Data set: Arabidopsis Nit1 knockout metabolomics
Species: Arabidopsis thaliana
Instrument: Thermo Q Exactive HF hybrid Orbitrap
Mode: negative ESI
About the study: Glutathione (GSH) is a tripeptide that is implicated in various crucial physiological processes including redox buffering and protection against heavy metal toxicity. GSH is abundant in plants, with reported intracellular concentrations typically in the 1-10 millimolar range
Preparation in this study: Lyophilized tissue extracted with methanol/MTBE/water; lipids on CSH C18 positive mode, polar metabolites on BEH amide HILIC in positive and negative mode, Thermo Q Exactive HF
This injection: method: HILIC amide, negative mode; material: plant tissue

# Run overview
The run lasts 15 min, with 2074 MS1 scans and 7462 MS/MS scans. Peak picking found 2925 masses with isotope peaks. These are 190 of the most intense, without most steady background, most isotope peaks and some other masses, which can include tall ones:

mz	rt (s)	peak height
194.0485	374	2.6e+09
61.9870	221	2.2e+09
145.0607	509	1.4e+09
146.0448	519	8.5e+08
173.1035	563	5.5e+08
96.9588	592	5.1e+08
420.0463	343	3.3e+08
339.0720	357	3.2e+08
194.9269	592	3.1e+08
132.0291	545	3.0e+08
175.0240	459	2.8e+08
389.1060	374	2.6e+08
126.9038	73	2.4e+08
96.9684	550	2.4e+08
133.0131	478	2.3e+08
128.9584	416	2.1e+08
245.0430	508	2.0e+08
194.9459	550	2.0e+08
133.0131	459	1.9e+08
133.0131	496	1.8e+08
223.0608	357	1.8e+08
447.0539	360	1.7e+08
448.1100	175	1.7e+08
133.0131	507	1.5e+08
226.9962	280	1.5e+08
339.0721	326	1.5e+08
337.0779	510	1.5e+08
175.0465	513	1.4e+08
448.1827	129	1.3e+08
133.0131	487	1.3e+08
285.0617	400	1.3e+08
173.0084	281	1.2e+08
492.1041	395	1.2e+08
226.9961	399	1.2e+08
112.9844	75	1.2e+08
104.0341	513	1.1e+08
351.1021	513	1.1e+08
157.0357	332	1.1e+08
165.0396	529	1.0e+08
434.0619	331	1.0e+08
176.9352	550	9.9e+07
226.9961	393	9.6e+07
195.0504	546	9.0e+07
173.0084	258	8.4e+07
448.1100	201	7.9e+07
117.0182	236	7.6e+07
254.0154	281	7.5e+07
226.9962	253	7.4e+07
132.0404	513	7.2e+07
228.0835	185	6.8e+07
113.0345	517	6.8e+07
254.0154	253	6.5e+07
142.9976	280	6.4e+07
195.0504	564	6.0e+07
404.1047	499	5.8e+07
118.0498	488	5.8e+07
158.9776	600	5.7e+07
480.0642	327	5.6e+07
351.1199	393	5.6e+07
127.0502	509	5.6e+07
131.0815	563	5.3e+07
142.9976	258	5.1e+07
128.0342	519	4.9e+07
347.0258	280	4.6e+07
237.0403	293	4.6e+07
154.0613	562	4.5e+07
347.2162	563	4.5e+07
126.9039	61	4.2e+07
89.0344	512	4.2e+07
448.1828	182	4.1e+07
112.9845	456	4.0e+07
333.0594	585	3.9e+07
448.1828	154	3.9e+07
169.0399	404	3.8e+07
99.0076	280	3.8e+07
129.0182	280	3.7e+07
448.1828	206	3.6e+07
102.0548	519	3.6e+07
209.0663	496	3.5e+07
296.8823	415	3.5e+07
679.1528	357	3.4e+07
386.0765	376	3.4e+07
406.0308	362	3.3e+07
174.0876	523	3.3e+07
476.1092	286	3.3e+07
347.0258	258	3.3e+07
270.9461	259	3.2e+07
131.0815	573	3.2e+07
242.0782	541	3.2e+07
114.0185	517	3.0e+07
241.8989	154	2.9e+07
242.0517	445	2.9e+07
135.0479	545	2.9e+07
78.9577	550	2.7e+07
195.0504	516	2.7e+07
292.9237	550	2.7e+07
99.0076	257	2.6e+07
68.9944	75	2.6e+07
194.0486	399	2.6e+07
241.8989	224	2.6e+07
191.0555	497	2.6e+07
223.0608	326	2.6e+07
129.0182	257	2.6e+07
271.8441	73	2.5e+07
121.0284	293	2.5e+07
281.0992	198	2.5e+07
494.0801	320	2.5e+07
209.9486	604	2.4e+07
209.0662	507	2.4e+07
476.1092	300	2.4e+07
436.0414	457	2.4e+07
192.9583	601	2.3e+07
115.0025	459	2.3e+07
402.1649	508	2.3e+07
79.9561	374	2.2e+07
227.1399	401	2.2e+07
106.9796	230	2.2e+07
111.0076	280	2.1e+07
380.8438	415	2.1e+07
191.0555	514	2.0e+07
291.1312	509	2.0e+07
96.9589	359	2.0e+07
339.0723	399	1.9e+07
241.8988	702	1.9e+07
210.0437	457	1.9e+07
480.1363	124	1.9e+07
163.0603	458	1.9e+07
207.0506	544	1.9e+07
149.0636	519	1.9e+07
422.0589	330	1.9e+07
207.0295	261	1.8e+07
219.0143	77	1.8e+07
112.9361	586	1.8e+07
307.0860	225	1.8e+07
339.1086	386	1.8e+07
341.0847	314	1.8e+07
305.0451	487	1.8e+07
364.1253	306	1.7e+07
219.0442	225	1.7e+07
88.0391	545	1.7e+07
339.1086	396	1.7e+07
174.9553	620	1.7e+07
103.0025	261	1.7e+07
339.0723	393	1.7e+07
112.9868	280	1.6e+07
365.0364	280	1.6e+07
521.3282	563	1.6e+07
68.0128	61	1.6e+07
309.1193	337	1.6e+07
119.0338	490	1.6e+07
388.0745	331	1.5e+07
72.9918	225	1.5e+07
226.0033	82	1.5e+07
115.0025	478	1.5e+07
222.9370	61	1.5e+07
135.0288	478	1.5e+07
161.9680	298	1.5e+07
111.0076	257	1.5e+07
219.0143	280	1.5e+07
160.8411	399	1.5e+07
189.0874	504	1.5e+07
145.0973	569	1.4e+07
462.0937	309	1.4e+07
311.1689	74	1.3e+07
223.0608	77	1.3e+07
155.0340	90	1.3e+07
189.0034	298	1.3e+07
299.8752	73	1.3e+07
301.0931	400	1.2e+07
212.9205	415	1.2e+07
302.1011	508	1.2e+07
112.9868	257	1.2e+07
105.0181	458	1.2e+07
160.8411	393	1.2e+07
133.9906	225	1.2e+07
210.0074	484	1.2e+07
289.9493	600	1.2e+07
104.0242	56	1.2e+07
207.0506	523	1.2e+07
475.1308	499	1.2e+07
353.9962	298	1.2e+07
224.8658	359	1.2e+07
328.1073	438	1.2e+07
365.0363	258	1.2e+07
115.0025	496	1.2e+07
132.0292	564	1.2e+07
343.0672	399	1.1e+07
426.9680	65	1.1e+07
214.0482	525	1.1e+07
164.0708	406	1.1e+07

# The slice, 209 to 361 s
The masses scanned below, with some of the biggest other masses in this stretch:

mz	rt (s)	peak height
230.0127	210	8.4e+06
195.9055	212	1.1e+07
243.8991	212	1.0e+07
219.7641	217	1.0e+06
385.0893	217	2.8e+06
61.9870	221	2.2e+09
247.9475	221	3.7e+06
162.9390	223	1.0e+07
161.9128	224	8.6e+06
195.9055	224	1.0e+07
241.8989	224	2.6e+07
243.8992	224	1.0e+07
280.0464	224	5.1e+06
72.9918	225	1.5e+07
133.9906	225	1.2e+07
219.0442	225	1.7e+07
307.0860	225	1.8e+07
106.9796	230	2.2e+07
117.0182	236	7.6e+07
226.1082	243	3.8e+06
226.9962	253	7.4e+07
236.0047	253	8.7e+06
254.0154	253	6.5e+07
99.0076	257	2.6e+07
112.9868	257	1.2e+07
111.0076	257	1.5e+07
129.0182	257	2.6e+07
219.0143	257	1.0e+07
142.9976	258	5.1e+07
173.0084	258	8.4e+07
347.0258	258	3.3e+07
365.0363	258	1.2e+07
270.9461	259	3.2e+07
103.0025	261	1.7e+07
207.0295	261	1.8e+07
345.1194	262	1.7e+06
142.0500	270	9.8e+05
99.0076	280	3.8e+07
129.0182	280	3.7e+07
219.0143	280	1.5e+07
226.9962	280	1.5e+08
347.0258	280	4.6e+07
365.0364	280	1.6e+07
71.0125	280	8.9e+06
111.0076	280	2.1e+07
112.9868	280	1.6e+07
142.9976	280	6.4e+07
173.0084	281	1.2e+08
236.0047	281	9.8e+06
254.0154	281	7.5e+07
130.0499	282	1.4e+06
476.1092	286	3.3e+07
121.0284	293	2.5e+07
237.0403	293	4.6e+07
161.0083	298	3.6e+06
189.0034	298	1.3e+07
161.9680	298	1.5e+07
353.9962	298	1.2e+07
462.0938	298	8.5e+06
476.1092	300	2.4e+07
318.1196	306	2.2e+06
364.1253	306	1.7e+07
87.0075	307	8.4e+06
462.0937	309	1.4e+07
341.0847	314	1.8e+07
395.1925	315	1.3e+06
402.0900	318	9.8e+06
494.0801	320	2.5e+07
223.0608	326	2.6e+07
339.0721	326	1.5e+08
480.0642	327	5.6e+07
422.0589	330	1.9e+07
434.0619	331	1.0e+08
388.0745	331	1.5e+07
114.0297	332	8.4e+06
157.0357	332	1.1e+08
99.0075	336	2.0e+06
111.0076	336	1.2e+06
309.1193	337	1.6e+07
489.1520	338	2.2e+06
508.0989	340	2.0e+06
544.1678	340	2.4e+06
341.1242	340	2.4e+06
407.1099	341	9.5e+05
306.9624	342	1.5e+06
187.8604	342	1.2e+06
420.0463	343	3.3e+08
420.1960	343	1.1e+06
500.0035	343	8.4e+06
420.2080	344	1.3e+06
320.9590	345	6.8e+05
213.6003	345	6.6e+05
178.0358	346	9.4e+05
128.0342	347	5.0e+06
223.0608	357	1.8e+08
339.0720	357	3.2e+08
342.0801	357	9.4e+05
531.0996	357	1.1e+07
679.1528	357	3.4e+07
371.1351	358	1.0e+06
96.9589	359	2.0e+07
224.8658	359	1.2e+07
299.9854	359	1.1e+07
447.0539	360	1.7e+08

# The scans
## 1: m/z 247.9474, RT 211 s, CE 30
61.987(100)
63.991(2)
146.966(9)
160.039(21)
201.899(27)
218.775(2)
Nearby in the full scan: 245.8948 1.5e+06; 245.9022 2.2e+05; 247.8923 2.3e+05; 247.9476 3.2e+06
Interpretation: Likely inorganic or metal-containing ion. (p = 0.80)

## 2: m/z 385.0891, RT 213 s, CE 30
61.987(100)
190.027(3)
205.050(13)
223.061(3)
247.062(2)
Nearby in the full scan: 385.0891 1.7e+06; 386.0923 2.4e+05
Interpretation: Formula: undetermined. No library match.

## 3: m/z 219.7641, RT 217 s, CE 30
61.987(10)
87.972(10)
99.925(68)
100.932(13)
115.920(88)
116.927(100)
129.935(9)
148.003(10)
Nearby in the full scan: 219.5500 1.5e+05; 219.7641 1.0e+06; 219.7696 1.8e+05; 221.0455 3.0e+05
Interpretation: Likely inorganic or metal-containing ion. (p = 0.65)

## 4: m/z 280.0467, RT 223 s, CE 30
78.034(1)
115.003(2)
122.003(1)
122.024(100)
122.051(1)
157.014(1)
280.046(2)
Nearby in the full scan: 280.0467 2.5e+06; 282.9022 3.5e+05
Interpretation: Ion C12H10NO7-, likely [M-H]- of C12H11NO7; structure open. (p = 0.83). Class: Pyridines and derivatives.
Peaks: 280.046 = C12H10NO7- (precursor); 122.024 = C6H4NO2- loss of C6H6O5
Chance of each structure for C12H11NO7 [M-H]-: O=C1OC(C(O)COC(=O)c2cccnc2)C(O)=C1O 0.46; O=C1OC(C(O)CO)C(OC(=O)c2cccnc2)=C1O 0.24; not listed 0.30

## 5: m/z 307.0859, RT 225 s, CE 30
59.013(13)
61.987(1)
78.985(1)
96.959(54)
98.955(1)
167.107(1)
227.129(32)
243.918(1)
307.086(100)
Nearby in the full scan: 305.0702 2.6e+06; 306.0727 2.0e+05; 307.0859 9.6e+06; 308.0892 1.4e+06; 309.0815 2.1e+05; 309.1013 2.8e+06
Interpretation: Ion C12H19O7S-, likely [M-H]- of C12H20O7S; structure open. (p = 0.98).
Peaks: 307.086 = C12H19O7S- (precursor); 227.129 = C12H19O4- loss of SO3; 96.959 = HO4S-; 59.013 = C2H3O2-
Chance of each structure for C12H20O7S [M-H]-: 11-sulfooxy-9,10-dihydrojasmonic acid, CC(CCCC1C(=O)CCC1CC(=O)O)OS(=O)(=O)O 0.16; 12-sulfooxy-9,10-dihydrojasmonic acid, O=C(O)CC1CCC(=O)C1CCCCCOS(=O)(=O)O 0.06; not listed 0.78

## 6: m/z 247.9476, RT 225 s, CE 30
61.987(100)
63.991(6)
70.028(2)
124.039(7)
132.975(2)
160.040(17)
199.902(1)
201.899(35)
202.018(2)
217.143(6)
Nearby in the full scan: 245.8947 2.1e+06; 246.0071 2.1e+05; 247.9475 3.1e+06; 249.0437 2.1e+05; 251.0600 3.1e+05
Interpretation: Likely inorganic or metal-containing ion. (p = 0.80)

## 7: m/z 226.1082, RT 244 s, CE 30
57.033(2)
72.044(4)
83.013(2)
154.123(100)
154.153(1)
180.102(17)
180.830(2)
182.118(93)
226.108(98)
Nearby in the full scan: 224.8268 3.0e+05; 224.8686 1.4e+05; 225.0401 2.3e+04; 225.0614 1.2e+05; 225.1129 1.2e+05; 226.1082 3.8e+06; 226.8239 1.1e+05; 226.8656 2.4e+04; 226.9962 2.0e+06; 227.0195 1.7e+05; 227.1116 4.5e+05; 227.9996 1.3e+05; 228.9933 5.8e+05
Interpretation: Ion formula C11H16NO4-; adduct and structure open. (p = 0.92).
Peaks: 226.108 = C11H16NO4- (precursor); 182.118 = C10H16NO2- loss of CO2; 180.102 = C10H14NO2- loss of CH2O2; 154.123 = C9H16NO- loss of C2O3; 72.044 = C3H6NO- loss of C8H10O3

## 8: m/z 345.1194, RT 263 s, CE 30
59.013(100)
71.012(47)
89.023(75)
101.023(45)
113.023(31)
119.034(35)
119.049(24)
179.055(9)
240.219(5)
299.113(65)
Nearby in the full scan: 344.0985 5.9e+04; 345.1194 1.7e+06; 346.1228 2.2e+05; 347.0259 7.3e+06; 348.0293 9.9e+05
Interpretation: [M+HCOO]- of Salidroside (C14H20O7); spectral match. OCC1OC(OCCc2ccc(O)cc2)C(O)C(O)C1O A positional isomer or stereoisomer could give the same spectrum.
Peaks: 299.113 = C14H19O7- loss of CH2O2; 179.055 = C6H11O6- loss of C9H10O3; 119.049 = C8H7O-; 119.034 = C4H7O4-; 113.023 = C5H5O3-; 101.023 = C4H5O3-; 89.023 = C3H5O3-; 71.012 = C3H3O2-; 59.013 = C2H3O2-

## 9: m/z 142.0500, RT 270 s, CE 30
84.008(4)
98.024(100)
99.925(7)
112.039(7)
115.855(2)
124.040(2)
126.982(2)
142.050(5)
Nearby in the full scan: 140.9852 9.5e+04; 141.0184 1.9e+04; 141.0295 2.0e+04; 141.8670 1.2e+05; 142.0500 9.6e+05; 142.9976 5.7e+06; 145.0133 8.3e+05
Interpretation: Ion formula probably C6H8NO3-. (p = 0.89).
Peaks: 142.050 = C6H8NO3- (precursor); 112.039 = C5H6NO2- loss of CH2O; 98.024 = C4H4NO2- loss of C2H4O; 84.008 = C3H2NO2- loss of C3H6O

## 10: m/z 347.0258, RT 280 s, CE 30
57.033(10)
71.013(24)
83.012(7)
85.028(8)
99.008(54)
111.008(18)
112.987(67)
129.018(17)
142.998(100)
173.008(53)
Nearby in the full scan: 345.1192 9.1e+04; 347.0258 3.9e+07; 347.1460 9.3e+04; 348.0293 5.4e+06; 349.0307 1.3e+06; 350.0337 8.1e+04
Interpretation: Ion formula C12H11O12-; adduct and structure open. (p = 0.99).
Peaks: 173.008 = C6H5O6- loss of C6H6O6; 142.998 = C5H3O5-; 129.018 = C5H5O4-; 112.987 = C4HO4-; 111.008 = C5H3O3-; 99.008 = C4H3O3-; 85.028 = C4H5O2-; 83.012 = C4H3O2-; 71.013 = C3H3O2-; 57.033 = C3H5O-

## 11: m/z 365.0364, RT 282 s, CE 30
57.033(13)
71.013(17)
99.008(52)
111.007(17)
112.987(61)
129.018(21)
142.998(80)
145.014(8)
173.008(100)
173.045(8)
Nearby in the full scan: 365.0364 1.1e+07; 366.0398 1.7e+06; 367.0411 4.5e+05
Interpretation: Ion formula C12H13O13-; adduct and structure open. This ion alone may not settle the call. (p = 0.97).
Peaks: 173.045 = C7H9O5- loss of C5H4O8; 173.008 = C6H5O6- loss of C6H8O7; 145.014 = C5H5O5-; 142.998 = C5H3O5-; 129.018 = C5H5O4-; 112.987 = C4HO4-; 111.007 = C5H3O3-; 99.008 = C4H3O3-; 71.013 = C3H3O2-; 57.033 = C3H5O-

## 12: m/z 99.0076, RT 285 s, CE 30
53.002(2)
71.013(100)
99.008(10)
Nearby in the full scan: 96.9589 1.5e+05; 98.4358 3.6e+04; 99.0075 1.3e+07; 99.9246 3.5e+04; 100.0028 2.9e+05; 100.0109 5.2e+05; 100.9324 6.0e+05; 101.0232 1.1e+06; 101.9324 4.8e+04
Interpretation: Comes out with scan 10, which has this ion among its fragments, so it may be a piece broken off in the ion source. Going by this scan only: Ion C4H3O3-, likely [M-H]- of C4H4O3; structure open. (p = 0.98).
Peaks: 99.008 = C4H3O3- (precursor); 71.013 = C3H3O2- loss of CO
Chance of each structure for C4H4O3 [M-H]-: 2-(hydroxymethylidene)propanedial, O=CC(C=O)=CO 0.11; O=CC=C(O)C=O (in silico) 0.06; not listed 0.83

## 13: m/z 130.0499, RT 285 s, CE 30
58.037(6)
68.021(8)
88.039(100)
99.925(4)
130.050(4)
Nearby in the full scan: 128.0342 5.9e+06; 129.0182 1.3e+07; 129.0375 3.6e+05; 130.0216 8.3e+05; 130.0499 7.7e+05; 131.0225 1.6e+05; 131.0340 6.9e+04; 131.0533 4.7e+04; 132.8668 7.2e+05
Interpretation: Ion formula C5H8NO3-; adduct and structure open. (p = 1.00). Class: Carboxylic acids and derivatives.
Peaks: 130.050 = C5H8NO3- (precursor); 88.039 = C3H6NO2- loss of C2H2O

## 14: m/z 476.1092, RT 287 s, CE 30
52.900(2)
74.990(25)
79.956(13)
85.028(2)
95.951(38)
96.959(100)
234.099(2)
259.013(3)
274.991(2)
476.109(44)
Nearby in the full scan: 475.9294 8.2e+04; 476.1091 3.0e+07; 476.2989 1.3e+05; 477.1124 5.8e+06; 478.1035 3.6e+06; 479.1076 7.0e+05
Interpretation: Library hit: (Methylsulfanyl)octyl glucosinolate; C16H31NO9S3; [M-H]-; CSCCCCCCCCC(=NOS(=O)(=O)O)SC1OC(CO)C(O)C(O)C1O.
Peaks: 476.109 = C16H30NO9S3- (precursor); 234.099 = C10H20NOS2-; 96.959 = HO4S- hydrogen sulfate; 85.028 = C4H5O2-; 74.990 = C2H3OS-

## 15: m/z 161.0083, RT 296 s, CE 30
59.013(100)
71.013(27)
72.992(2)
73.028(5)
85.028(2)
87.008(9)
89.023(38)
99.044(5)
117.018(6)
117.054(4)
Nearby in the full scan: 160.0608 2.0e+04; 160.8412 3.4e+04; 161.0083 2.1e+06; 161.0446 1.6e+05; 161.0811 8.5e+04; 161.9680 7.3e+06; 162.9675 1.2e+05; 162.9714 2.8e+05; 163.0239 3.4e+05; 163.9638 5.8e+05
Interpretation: Ion formula probably C5H5O6-. (p = 0.84).
Peaks: 117.018 = C4H5O4- loss of CO2; 89.023 = C3H5O3- loss of C2O3; 87.008 = C3H3O3- loss of C2H2O3; 73.028 = C3H5O2- loss of C2O4; 71.013 = C3H3O2- loss of C2H2O4; 59.013 = C2H3O2- loss of C3H2O4

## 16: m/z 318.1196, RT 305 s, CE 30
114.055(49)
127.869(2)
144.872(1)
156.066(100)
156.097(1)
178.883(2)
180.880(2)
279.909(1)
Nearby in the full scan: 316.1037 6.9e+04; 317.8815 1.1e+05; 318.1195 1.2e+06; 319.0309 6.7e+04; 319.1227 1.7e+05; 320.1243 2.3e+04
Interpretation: Ion C13H20NO8-, likely [M-H]- of C13H21NO8; structure open. (p = 0.96).
Peaks: 156.066 = C7H10NO3- loss of C6H10O5; 114.055 = C5H8NO2-
Chance of each structure for C13H21NO8 [M-H]-: CC(=O)N1CCCC1C(=O)OC1OC(CO)C(O)C(O)C1O (in silico) 0.14; not listed 0.86

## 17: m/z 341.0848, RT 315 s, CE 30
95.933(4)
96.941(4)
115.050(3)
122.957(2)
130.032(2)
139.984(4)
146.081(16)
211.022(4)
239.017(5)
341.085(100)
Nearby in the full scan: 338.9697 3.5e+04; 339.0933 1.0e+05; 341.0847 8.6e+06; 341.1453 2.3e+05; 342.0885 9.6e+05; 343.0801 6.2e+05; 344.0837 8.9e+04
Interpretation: Ion C11H21N2O6S2-, likely [M-H]- of C11H22N2O6S2; structure open. (p = 0.98).
Peaks: 341.085 = C11H21N2O6S2- (precursor); 211.022 = C5H11N2O3S2- loss of C6H10O3; 146.081 = C6H12NO3- loss of C5H9NO3S2; 139.984 = C2H6NO2S2-; 130.032 = C5H8NOS-; 122.957 = C2H3O2S2-; 115.050 = C4H7N2O2-; 96.941 = HO2S2-
Chance of each structure for C11H22N2O6S2 [M-H]-: CC(C)(CO)C(O)C(=O)NCCC(=O)NCCS(=O)(=O)S (in silico) 0.12; not listed 0.88

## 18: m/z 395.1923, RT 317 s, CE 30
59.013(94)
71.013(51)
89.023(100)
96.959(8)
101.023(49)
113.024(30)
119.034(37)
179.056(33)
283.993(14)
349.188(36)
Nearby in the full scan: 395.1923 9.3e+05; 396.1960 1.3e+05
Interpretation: Ion formula C17H31O10-; adduct and structure open. (p = 1.00).
Peaks: 179.056 = C6H11O6-; 119.034 = C4H7O4-; 113.024 = C5H5O3-; 101.023 = C4H5O3-; 89.023 = C3H5O3-; 71.013 = C3H3O2-; 59.013 = C2H3O2-

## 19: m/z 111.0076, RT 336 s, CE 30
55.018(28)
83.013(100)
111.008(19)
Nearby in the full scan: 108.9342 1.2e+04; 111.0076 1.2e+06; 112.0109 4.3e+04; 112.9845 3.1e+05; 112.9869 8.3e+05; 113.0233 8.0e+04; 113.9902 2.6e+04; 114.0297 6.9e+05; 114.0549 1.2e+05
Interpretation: Ion C5H3O3-, likely [M-H]- of C5H4O3; structure open. This scan alone may not settle the call. (p = 0.78).
Peaks: 111.008 = C5H3O3- (precursor); 83.013 = C4H3O2- loss of CO; 55.018 = C3H3O- loss of C2O2

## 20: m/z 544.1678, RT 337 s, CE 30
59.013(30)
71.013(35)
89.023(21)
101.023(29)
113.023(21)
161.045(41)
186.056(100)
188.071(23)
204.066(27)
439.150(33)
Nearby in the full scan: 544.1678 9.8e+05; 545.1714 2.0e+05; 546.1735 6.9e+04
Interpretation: Ion formula probably C23H30NO14-. (p = 0.56).
Peaks: 204.066 = C11H10NO3-; 188.071 = C11H10NO2-; 186.056 = C11H8NO2-; 161.045 = C6H9O5-; 113.023 = C5H5O3-; 101.023 = C4H5O3-; 89.023 = C3H5O3-; 71.013 = C3H3O2-; 59.013 = C2H3O2-

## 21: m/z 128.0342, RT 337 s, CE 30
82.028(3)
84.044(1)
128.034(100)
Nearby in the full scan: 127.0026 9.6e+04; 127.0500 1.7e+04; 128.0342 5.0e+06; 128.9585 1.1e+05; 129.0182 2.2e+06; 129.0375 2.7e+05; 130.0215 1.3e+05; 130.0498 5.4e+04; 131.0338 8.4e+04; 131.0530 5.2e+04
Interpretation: Ion formula C5H6NO3-; adduct and structure open. (p = 1.00). Class: Carboxylic acids and derivatives.
Peaks: 128.034 = C5H6NO3- (precursor); 84.044 = C4H6NO- loss of CO2; 82.028 = C4H4NO- loss of CH2O2

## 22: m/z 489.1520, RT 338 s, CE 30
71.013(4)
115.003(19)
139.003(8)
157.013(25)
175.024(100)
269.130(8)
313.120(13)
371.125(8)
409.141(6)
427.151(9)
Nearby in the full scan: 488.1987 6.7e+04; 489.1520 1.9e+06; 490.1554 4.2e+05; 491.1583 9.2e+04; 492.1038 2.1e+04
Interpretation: Precursor loses C6H8O6 to 313.120. Candidate ion formulas, none certain: C21H30O11P-, score 0.64; C28H25O8-, score 0.20. The first would be C21H31O11P as [M-H]-. If C21H30O11P-: assigned product ions: 427.151 C20H28O8P-, 409.141 C20H26O7P-, 371.125 C17H24O7P-, 313.120 C15H22O5P-, 269.130 C14H22O3P-, 175.024 C6H7O6-, 157.013 C6H5O5-, 115.003 C4H3O4-, 71.013 C3H3O2-. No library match.

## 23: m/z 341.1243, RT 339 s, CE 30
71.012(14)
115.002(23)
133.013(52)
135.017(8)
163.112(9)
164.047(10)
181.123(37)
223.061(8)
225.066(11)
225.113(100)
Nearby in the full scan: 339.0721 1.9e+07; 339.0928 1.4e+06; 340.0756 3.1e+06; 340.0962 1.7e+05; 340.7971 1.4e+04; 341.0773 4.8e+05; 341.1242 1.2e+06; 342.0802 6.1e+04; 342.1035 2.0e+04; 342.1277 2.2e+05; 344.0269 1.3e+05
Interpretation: Ion formula probably C16H21O8-. (p = 0.82).
Peaks: 225.113 = C12H17O4- loss of C4H4O4; 223.061 = C11H11O5- loss of C5H10O3; 181.123 = C11H17O2- loss of C5H4O6; 163.112 = C11H15O- loss of C5H6O7; 133.013 = C4H5O5-; 115.002 = C4H3O4-; 71.012 = C3H3O2-

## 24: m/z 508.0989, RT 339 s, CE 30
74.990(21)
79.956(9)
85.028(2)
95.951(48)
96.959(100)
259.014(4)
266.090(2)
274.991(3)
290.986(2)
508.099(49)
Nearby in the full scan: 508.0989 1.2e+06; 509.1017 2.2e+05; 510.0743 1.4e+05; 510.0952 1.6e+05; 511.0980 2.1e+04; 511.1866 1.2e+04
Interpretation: [M-H]- of C16H31NO11S3; probably (Methylsulfonyl)octyl glucosinolate, CS(=O)(=O)CCCCCCCCC(=NOS(=O)(=O)O)SC1OC(CO)C(O)C(O)C1O or a near isomer. (p = 0.82). Class: Organooxygen compounds.
Peaks: 508.099 = C16H30NO11S3- (precursor); 96.959 = HO4S-; 74.990 = C2H3OS-
Chance of each structure for C16H31NO11S3 [M-H]-: (Methylsulfonyl)octyl glucosinolate, CS(=O)(=O)CCCCCCCCC(=NOS(=O)(=O)O)SC1OC(CO)C(O)C(O)C1O 0.22; not listed 0.78

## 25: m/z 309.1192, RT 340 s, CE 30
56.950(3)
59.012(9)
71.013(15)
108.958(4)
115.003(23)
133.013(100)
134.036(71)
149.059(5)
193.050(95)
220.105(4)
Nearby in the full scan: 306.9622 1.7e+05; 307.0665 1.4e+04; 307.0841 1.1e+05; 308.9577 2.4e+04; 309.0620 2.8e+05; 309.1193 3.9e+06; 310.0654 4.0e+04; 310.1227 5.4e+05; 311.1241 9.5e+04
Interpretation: Ion formula probably C12H21O9-. This scan alone may not settle the call. (p = 0.82).
Peaks: 193.050 = C10H9O4-; 149.059 = C9H9O2-; 133.013 = C4H5O5- loss of C8H16O4; 115.003 = C4H3O4- loss of C8H18O5; 71.013 = C3H3O2-; 59.012 = C2H3O2-

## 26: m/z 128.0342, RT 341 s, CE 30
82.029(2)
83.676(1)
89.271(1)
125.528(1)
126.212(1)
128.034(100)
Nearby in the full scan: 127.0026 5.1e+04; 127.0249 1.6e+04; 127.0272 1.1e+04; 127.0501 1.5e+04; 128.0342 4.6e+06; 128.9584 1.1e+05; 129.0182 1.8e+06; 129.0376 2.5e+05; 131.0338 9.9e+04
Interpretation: Ion formula C5H6NO3-; adduct and structure open. This scan alone may not settle the call.

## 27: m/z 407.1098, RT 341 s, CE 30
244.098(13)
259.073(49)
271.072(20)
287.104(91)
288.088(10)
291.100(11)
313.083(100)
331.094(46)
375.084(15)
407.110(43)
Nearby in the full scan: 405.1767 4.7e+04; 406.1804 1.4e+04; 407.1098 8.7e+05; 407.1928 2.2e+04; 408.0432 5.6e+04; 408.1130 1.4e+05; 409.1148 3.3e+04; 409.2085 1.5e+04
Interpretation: Ion formula probably C17H24ClO9-. This ion alone may not settle the call. (p = 0.62).
Peaks: 407.110 = C17H24ClO9- (precursor); 375.084 = C16H20ClO8- loss of CH4O; 331.094 = C15H20ClO6- loss of C2H4O3; 313.083 = C15H18ClO5- loss of C2H6O4; 291.100 = C13H20ClO5- loss of C4H4O4; 287.104 = C14H20ClO4- loss of C3H4O5; 271.072 = C13H16ClO4- loss of C4H8O5; 259.073 = C12H16ClO4- loss of C5H8O5

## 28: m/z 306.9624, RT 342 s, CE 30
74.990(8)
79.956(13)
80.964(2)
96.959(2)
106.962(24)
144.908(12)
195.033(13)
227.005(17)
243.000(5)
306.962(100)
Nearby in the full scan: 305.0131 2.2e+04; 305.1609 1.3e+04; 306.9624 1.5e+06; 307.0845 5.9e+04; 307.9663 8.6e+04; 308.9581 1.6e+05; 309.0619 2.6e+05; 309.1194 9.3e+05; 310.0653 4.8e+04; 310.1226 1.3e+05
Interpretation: Likely magnesium adduct ion: MgC10H4N2O6Cl-. (p = 0.56)

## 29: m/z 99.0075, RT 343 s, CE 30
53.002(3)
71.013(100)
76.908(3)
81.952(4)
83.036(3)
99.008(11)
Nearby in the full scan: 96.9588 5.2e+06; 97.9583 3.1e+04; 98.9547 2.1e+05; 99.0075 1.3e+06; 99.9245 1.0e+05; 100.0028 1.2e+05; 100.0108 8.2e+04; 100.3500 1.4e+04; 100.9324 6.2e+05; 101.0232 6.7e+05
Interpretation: Ion C4H3O3-, likely [M-H]- of C4H4O3; structure open. (p = 0.84).
Peaks: 99.008 = C4H3O3- (precursor); 71.013 = C3H3O2- loss of CO

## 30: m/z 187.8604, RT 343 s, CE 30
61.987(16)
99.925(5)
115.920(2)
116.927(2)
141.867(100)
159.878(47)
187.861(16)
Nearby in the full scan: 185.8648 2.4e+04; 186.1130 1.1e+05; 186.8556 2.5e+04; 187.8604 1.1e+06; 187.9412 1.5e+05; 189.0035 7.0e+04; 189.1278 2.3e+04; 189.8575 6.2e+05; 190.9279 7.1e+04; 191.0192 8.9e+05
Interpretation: Likely inorganic or metal-containing ion. (p = 0.80)

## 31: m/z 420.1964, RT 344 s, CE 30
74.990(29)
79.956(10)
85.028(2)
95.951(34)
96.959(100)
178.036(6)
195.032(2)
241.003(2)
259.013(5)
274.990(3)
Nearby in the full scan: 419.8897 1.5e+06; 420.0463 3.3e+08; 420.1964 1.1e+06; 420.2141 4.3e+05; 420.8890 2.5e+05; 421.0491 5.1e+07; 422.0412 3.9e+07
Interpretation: Candidate ion formulas, none certain: C21H30N3O4S-, score 0.35. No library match. The spectrum may be mixed.

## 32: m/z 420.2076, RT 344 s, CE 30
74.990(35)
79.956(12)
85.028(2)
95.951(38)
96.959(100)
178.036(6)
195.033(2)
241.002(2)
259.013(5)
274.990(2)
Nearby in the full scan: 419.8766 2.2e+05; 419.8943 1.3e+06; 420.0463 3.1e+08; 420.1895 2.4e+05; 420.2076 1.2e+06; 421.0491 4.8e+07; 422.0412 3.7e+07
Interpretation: Candidate ion formulas, none certain: C19H34NO7S-, score 0.26. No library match. The spectrum may be mixed.

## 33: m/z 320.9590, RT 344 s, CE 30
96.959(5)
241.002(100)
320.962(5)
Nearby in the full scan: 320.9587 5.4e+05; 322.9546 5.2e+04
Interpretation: Ion C6H9O11S2-, likely [M-H]- of C6H10O11S2; structure open. (p = 0.82).
Peaks: 241.002 = C6H9O8S- loss of SO3; 96.959 = HO4S-
Chance of each structure for C6H10O11S2 [M-H]-: O=S(=O)(O)OC1C2COC(O2)C(OS(=O)(=O)O)C1O 0.32; not listed 0.68

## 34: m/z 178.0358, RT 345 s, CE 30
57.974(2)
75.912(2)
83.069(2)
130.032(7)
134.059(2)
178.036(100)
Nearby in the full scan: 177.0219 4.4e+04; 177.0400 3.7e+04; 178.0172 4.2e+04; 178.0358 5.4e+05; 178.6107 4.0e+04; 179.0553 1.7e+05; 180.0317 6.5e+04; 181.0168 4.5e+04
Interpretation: Precursor loses CH4S to 130.032. Candidate ion formulas, none certain: C6H12NOS2-, score 0.21. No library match.

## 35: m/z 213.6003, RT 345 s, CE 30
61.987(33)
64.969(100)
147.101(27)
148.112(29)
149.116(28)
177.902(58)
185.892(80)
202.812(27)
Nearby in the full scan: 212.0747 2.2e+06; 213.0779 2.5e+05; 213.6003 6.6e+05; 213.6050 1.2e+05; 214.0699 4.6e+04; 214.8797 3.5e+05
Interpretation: Likely inorganic or metal-containing ion. (p = 0.65)

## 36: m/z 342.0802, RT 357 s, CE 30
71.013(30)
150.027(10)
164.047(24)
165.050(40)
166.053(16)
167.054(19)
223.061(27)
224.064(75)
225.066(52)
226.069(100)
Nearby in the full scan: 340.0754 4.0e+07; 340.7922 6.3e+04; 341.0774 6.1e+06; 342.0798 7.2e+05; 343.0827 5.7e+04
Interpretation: Small ions: 71.013 C3H3O2-. Formula: undetermined. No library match.

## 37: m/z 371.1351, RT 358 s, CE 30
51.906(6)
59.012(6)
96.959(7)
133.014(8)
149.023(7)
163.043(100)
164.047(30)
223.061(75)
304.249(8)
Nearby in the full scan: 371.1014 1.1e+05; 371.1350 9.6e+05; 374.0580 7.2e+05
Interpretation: Ion formula probably C17H23O9-.

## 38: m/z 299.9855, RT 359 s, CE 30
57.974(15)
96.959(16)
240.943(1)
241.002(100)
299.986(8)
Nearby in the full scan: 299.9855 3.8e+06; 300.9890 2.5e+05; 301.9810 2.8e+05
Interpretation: Ion formula probably C7H10NO8S2-. (p = 0.50).
Peaks: 299.986 = C7H10NO8S2- (precursor); 241.002 = C6H9O8S- loss of CHNS; 96.959 = HO4S-; 57.974 = CNS-
Chance of each structure for C7H11NO8S2 [M-H]-: N#CSC1OC(COS(=O)(=O)O)C(O)C(O)C1O (in silico) 0.11; not listed 0.89

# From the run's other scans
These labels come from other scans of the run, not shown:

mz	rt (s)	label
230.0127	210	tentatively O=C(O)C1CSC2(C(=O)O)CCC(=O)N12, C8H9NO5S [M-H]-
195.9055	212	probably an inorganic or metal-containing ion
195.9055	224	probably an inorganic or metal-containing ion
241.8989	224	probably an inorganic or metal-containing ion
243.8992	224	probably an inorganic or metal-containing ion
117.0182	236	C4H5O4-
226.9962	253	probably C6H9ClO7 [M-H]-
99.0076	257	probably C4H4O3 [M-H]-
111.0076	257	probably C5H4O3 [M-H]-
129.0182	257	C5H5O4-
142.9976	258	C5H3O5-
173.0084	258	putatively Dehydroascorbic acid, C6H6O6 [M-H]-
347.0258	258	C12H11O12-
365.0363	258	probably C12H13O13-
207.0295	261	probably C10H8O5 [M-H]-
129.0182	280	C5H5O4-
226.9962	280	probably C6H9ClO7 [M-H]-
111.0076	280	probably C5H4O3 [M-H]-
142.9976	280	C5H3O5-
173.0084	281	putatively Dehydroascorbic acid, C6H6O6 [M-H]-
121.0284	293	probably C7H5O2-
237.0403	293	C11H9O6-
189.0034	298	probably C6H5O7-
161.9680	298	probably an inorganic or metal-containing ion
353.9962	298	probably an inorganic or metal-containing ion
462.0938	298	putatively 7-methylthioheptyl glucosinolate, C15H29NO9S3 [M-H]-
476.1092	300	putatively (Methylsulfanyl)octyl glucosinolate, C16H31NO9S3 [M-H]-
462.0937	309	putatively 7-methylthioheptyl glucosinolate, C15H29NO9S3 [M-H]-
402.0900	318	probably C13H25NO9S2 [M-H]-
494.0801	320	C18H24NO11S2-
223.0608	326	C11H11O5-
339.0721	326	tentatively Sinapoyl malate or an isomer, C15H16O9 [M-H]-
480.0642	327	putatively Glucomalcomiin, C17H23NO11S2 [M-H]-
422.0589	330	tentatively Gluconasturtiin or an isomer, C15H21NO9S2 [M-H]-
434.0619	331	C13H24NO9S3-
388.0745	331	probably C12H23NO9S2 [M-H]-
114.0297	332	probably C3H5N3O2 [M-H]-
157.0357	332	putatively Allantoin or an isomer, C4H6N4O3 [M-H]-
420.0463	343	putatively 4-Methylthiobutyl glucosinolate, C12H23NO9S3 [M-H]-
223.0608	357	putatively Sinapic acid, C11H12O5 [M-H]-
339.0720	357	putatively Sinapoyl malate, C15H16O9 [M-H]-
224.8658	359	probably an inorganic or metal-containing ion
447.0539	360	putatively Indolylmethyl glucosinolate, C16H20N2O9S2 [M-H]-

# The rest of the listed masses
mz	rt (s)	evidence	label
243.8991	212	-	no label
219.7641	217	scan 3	probably an inorganic or metal-containing ion
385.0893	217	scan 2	no label
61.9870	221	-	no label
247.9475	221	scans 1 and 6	probably an inorganic or metal-containing ion
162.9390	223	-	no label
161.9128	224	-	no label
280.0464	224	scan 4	probably C12H11NO7 [M-H]-
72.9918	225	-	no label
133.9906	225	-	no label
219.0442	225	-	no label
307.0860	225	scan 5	probably C12H20O7S [M-H]-
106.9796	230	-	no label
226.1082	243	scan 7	C11H16NO4-
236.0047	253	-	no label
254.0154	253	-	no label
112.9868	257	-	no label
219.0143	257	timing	probably [M+HCOO]- of the molecule that gives 173.0084 (putatively Dehydroascorbic acid)
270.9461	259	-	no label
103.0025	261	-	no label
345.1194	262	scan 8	putatively Salidroside or an isomer, C14H20O7 [M+HCOO]-
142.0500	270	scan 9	tentatively C6H8NO3-
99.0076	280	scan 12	probably C4H4O3 [M-H]-
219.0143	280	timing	probably [M+HCOO]- of the molecule that gives 173.0084 (putatively Dehydroascorbic acid)
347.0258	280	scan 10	C12H11O12-
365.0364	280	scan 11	probably C12H13O13-
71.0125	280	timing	probably an in-source fragment of the molecule that gives 99.0076 (C4H4O3)
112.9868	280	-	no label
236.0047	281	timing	probably [M+NO3]- of the molecule that gives 173.0084 (putatively Dehydroascorbic acid)
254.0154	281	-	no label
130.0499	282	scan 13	C5H8NO3-
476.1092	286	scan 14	putatively (Methylsulfanyl)octyl glucosinolate, C16H31NO9S3 [M-H]-
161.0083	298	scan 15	tentatively C5H5O6-
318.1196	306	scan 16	probably C13H21NO8 [M-H]-
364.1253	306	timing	probably [M+HCOO]- of the molecule that gives 318.1196 (C13H21NO8)
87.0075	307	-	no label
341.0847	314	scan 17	probably C11H22N2O6S2 [M-H]-
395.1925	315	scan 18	C17H31O10-
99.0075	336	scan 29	probably C4H4O3 [M-H]-
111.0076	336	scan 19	probably C5H4O3 [M-H]-
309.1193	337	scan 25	tentatively C12H21O9-
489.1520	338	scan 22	no label
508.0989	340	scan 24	likely (Methylsulfonyl)octyl glucosinolate or an isomer, C16H31NO11S3 [M-H]-
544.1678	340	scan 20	tentatively C23H30NO14-
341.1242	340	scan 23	tentatively C16H21O8-
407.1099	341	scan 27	tentatively C17H24ClO9-
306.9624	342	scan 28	probably a magnesium adduct ion
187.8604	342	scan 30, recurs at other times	probably an inorganic or metal-containing ion (perhaps background, or a peak's tail)
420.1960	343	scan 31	no label
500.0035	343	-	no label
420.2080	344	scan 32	no label
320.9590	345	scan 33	probably C6H10O11S2 [M-H]-
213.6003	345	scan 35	probably an inorganic or metal-containing ion
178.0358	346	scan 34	no label
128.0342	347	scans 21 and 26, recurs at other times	C5H6NO3- (perhaps background, or a peak's tail)
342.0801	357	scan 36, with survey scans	probably an isotope peak of 339.0720
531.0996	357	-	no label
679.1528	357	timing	probably [2M-H]- of the molecule that gives 339.0720 (putatively Sinapoyl malate)
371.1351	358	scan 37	tentatively C17H23O9-
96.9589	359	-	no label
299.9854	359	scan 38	tentatively C7H10NO8S2-

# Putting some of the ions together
- At 258 s, 2 masses probably come from one molecule, putatively Dehydroascorbic acid (C6H6O6): 173.0084 [M-H]- and 219.0143 [M+HCOO]-.
- At 280 s, 2 masses probably come from one molecule, C4H4O3: 99.0076 [M-H]- and 71.0125 fragment.
- At 281 s, 3 masses probably come from one molecule, putatively Dehydroascorbic acid (C6H6O6): 173.0084 [M-H]-, 219.0143 [M+HCOO]- and 236.0047 [M+NO3]-.
- At 306 s, 2 masses probably come from one molecule, C13H21NO8: 318.1196 [M-H]- and 364.1253 [M+HCOO]-.
- At 357 s, 2 masses probably come from one molecule, putatively Sinapoyl malate (C15H16O9): 339.0720 [M-H]- and 679.1528 [2M-H]-.